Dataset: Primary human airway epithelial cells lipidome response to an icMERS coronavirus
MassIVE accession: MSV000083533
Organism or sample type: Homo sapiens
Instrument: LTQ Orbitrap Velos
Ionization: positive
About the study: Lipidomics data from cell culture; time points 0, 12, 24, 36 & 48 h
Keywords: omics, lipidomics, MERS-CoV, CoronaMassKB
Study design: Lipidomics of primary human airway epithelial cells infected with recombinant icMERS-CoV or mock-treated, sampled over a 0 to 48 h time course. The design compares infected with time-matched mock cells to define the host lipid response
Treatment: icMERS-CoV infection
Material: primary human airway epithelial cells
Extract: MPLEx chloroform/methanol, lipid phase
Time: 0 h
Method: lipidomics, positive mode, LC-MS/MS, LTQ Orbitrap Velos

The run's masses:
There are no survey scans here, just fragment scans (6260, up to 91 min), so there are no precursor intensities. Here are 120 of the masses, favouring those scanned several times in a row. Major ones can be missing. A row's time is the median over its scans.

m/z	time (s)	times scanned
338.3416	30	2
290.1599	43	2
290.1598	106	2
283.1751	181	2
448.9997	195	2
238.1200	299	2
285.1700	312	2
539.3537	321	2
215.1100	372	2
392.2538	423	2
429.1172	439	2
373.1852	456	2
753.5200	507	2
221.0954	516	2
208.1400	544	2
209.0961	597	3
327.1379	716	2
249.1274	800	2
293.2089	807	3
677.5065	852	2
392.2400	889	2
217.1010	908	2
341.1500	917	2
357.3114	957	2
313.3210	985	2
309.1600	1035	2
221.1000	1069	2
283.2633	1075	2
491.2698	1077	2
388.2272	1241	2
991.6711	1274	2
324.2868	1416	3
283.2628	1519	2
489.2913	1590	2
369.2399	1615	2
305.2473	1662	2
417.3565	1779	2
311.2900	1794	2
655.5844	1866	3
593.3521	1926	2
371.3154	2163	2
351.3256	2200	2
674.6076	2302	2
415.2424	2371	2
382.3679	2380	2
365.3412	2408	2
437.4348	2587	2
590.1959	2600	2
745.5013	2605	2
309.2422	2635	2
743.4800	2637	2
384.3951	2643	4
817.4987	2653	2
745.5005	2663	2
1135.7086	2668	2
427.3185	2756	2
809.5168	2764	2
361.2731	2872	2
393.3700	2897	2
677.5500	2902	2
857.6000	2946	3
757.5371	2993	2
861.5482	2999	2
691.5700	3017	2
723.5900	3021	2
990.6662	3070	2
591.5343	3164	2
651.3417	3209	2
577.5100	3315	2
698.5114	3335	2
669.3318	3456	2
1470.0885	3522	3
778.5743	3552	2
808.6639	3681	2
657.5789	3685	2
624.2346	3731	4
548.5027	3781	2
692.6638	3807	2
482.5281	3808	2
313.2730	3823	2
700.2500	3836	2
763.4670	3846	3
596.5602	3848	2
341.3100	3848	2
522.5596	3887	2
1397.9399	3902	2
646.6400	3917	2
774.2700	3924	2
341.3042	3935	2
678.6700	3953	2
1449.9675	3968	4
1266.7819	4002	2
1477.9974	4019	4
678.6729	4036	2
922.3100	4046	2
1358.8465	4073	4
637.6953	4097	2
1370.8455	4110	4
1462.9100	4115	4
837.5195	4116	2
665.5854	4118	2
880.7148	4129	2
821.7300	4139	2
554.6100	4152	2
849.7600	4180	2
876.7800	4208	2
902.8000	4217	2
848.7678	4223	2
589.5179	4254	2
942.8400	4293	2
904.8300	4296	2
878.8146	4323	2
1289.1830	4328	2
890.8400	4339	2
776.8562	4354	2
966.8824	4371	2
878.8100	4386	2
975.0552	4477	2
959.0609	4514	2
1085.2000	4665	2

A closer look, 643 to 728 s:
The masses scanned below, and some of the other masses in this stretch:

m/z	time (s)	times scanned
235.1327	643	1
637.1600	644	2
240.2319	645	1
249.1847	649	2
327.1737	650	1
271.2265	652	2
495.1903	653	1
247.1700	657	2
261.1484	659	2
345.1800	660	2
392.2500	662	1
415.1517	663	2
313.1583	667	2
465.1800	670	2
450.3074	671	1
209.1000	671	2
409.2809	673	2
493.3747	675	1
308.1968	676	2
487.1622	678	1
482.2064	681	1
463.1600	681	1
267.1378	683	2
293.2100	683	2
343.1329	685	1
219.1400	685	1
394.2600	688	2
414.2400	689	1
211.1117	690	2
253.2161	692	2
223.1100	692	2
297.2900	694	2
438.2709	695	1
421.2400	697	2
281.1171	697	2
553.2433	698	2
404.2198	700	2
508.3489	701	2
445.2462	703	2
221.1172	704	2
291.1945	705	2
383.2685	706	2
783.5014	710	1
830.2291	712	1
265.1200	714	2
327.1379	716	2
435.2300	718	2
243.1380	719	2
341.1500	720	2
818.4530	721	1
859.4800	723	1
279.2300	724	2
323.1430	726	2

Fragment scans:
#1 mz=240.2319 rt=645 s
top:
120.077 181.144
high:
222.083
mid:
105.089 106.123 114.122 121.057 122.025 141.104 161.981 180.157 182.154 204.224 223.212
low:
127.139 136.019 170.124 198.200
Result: Ion formula probably C15H30NO+.

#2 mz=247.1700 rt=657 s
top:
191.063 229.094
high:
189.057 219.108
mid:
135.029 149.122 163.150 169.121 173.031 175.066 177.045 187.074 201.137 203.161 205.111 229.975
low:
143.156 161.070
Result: Composition C16H23O2+; not identified further. This scan alone may not settle the call. Some main peaks are unassigned, so the spectrum may be mixed.

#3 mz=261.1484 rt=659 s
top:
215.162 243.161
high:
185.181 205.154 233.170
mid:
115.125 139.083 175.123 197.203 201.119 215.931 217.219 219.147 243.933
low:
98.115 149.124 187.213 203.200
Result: Composition C16H21O3+; not identified further. This scan alone may not settle the call. Some main peaks are unassigned, so the spectrum may be mixed.

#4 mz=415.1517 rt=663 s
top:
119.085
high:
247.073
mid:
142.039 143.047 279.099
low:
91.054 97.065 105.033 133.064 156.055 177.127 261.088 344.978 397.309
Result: Fragments with one fitting formula: 119.085 C9H11+. Tentative formulas, best first: C19H28O8P+, score 0.48; C24H24NaO5+, score 0.17.

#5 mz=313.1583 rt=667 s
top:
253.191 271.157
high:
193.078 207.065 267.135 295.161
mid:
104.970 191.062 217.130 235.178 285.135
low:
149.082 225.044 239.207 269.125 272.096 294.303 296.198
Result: Composition C23H21O+; not identified further. This scan alone may not settle the call. Some main peaks are unassigned, so the spectrum may be mixed.

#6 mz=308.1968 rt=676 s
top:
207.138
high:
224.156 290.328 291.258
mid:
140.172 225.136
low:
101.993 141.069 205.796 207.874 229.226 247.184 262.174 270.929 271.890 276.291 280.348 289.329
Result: Ion C16H26N3O3+, likely [M+H]+ of C16H25N3O3; structure open. This scan alone may not settle the call. Confidence 0.71.
Assigned peaks:
- 207.138 C13H19O2+
- 225.136 C12H19NO3+•

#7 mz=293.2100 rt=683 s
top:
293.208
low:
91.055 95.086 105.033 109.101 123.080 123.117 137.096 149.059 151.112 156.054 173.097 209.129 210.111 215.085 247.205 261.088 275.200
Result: Neutral losses: H2O to 275.200, CH2O2 to 247.205. Fragments with one fitting formula: 123.117 C9H15+, 109.101 C8H13+, 95.086 C7H11+, 91.055 C7H7+.

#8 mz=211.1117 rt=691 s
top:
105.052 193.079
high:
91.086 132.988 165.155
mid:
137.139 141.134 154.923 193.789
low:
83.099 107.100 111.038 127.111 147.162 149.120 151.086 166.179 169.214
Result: Composition C15H15O+; not identified further. This scan alone may not settle the call. Some main peaks are unassigned, so the spectrum may be mixed.

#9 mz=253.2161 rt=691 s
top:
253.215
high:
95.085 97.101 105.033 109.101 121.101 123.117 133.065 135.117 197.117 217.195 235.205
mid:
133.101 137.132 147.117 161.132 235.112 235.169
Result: Composition C16H29O2+; not identified further. Confidence 0.95.
Assigned peaks:
- 95.085 C7H11+
- 97.101 C7H13+
- 109.101 C8H13+
- 121.101 C9H13+
- 123.117 C9H15+
- 133.101 C10H13+
- 135.117 C10H15+
- 137.132 C10H17+
- 217.195 C16H25+ (loss of 2 H2O)
- 235.205 C16H27O+ (loss of H2O)
- 253.215 C16H29O2+ precursor

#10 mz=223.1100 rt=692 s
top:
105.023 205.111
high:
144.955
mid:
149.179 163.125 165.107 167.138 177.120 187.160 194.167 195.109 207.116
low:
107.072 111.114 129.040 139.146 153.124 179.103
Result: Ion formula probably C16H15O+. This scan alone may not settle the call. Some main peaks are unassigned, so the spectrum may be mixed.

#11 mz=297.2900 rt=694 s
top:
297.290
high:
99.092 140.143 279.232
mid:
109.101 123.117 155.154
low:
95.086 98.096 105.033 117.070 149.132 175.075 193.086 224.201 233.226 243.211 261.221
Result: Ion C18H37N2O+, likely [M+H]+ of C18H36N2O; structure open. Confidence 0.83.
Structure candidates for C18H36N2O [M+H]+, most likely first:
- N-(2,2,6,6-tetramethylpiperidin-4-yl)nonanamide, CCCCCCCCC(=O)NC1CC(C)(C)NC(C)(C)C1: 0.16
- CC1(C)CC(OC2CC(C)(C)NC(C)(C)C2)CC(C)(C)N1: 0.14
- CC1(C)CCCC(C)(C)N1N1C(C)(C)CC(O)CC1(C)C: 0.10
- none of these: 0.60
Assigned peaks:
- 95.086 C7H11+
- 98.096 C6H12N+
- 99.092 C5H11N2+
- 109.101 C8H13+
- 117.070 C9H9+
- 123.117 C9H15+
- 140.143 C9H18N+
- 149.132 C11H17+
- 155.154 C9H19N2+
- 224.201 C14H26NO+ (loss of C4H11N)
- 233.226 C17H29+
- 297.290 C18H37N2O+ precursor

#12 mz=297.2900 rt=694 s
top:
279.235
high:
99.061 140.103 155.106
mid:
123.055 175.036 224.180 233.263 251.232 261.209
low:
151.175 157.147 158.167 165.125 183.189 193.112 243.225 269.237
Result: Composition C18H37N2O+; not identified further. This scan alone may not settle the call. Some main peaks are unassigned, so the spectrum may be mixed.

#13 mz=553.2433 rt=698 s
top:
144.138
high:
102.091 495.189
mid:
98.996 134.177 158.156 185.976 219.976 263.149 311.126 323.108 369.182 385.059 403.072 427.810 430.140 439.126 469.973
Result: Ion formula probably C32H33N4O5+. Confidence 0.62.
Assigned peaks:
- 102.091 C5H12NO+
- 144.138 C8H18NO+
- 263.149 C13H19N4O2+
- 323.108 C23H15O2+
- 430.140 C24H20N3O5+
- 439.126 C26H19N2O5+
- 495.189 C30H27N2O5+ (loss of C2H6N2)

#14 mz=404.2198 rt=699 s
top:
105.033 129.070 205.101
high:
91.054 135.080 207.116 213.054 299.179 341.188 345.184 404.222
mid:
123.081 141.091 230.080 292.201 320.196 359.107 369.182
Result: Neutral losses: H2O + NH3 to 369.182. Fragments with one fitting formula: 129.070 C10H9+, 123.081 C8H11O+, 91.054 C7H7+. Tentative formulas, best first: C26H30NO3+, score 0.16.

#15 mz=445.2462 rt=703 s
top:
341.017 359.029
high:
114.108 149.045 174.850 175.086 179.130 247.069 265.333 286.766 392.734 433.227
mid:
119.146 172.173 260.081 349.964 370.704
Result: Likely siloxane background ion. This scan alone may not settle the call. Confidence 0.93.

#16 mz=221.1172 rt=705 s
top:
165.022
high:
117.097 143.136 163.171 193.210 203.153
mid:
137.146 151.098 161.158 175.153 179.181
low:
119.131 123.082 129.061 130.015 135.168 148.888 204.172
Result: Composition C13H17O3+; not identified further. This scan alone may not settle the call. Some main peaks are unassigned, so the spectrum may be mixed.

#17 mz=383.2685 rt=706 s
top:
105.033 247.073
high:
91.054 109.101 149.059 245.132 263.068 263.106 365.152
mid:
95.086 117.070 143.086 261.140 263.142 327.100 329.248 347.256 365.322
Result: Ion formula probably C24H35N2O2+.

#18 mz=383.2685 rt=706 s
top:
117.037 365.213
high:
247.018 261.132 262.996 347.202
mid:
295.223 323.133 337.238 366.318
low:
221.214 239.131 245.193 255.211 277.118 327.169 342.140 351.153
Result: Ion formula probably C24H35N2O2+. This scan alone may not settle the call. Some main peaks are unassigned, so the spectrum may be mixed.

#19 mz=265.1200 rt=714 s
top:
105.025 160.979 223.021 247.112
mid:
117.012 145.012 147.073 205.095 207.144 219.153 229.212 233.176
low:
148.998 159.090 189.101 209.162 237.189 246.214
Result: Composition C16H18NaO2+; not identified further. This ion alone may not settle the call. Some main peaks are unassigned, so the spectrum may be mixed.

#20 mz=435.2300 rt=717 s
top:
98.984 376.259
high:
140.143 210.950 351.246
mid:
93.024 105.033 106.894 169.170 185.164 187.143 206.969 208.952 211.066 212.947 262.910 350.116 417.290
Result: Fragments with one fitting formula: 169.170 C10H21N2+, 140.143 C9H18N+.

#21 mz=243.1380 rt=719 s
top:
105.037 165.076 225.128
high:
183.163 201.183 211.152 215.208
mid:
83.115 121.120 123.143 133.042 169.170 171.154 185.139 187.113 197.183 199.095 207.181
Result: Ion formula probably C16H19O2+. Some main peaks are unassigned, so the spectrum may be mixed.

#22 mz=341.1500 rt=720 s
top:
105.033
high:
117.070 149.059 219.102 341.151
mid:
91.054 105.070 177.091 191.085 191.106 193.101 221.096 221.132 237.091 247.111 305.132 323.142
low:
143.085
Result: Fragments with one fitting formula: 117.070 C9H9+, 105.070 C8H9+, 91.054 C7H7+. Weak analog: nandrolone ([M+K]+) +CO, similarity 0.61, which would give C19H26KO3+.

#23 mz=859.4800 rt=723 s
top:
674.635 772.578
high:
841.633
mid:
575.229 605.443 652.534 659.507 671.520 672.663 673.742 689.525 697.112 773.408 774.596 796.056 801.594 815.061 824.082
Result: Ion formula probably C42H71N2O16+. This ion alone may not settle the call. Some main peaks are unassigned, so the spectrum may be mixed.

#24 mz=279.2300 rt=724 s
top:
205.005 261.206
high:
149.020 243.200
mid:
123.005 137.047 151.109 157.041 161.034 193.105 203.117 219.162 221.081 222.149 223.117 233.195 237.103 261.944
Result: Composition C18H31O2+; not identified further. This scan alone may not settle the call. Some main peaks are unassigned, so the spectrum may be mixed.

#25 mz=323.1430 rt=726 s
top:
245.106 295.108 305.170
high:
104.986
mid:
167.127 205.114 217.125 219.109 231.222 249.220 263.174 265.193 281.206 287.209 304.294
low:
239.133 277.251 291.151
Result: Composition C24H19O+; not identified further. This scan alone may not settle the call. Some main peaks are unassigned, so the spectrum may be mixed.

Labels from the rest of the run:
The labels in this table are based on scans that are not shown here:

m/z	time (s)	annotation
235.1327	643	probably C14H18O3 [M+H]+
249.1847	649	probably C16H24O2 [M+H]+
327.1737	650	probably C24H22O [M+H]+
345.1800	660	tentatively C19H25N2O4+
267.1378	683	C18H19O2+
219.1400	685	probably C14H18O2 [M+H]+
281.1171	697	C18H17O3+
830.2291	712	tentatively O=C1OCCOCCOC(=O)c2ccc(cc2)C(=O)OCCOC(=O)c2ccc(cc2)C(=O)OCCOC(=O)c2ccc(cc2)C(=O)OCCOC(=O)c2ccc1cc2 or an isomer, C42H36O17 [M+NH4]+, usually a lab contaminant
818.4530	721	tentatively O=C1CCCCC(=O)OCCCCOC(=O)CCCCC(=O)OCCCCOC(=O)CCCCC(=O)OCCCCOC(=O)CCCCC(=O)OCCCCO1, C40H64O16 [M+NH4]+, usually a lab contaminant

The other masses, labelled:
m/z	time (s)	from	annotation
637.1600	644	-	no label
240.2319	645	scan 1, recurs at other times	tentatively C15H30NO+ (perhaps background, or a peak's tail)
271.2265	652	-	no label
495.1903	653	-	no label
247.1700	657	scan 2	probably C16H23O2+ (the spectrum may be mixed)
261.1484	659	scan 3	probably C16H21O3+ (the spectrum may be mixed)
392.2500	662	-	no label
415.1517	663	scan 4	no label
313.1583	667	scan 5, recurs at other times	probably C23H21O+ (the spectrum may be mixed) (perhaps background, or a peak's tail)
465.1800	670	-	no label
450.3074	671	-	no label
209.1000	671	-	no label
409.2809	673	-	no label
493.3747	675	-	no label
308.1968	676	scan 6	probably C16H25N3O3 [M+H]+
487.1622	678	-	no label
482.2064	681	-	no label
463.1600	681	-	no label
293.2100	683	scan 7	no label
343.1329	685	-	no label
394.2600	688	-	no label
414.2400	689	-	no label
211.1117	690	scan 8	probably C15H15O+ (the spectrum may be mixed)
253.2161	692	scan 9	C16H29O2+
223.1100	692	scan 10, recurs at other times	tentatively C16H15O+ (the spectrum may be mixed) (perhaps background, or a peak's tail)
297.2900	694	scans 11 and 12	probably C18H36N2O [M+H]+
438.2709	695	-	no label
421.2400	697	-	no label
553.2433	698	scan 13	tentatively C32H33N4O5+
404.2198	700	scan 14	no label
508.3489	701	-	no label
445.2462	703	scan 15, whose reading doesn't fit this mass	no label
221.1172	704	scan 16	probably C13H17O3+ (the spectrum may be mixed)
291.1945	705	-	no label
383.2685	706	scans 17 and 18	tentatively C24H35N2O2+
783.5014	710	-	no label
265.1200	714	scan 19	probably C16H18NaO2+ (the spectrum may be mixed)
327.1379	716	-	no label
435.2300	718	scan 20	no label
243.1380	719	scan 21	tentatively C16H19O2+ (the spectrum may be mixed)
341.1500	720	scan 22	no label
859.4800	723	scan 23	tentatively C42H71N2O16+ (the spectrum may be mixed)
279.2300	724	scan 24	probably C18H31O2+ (the spectrum may be mixed)
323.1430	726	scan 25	probably C24H19O+ (the spectrum may be mixed)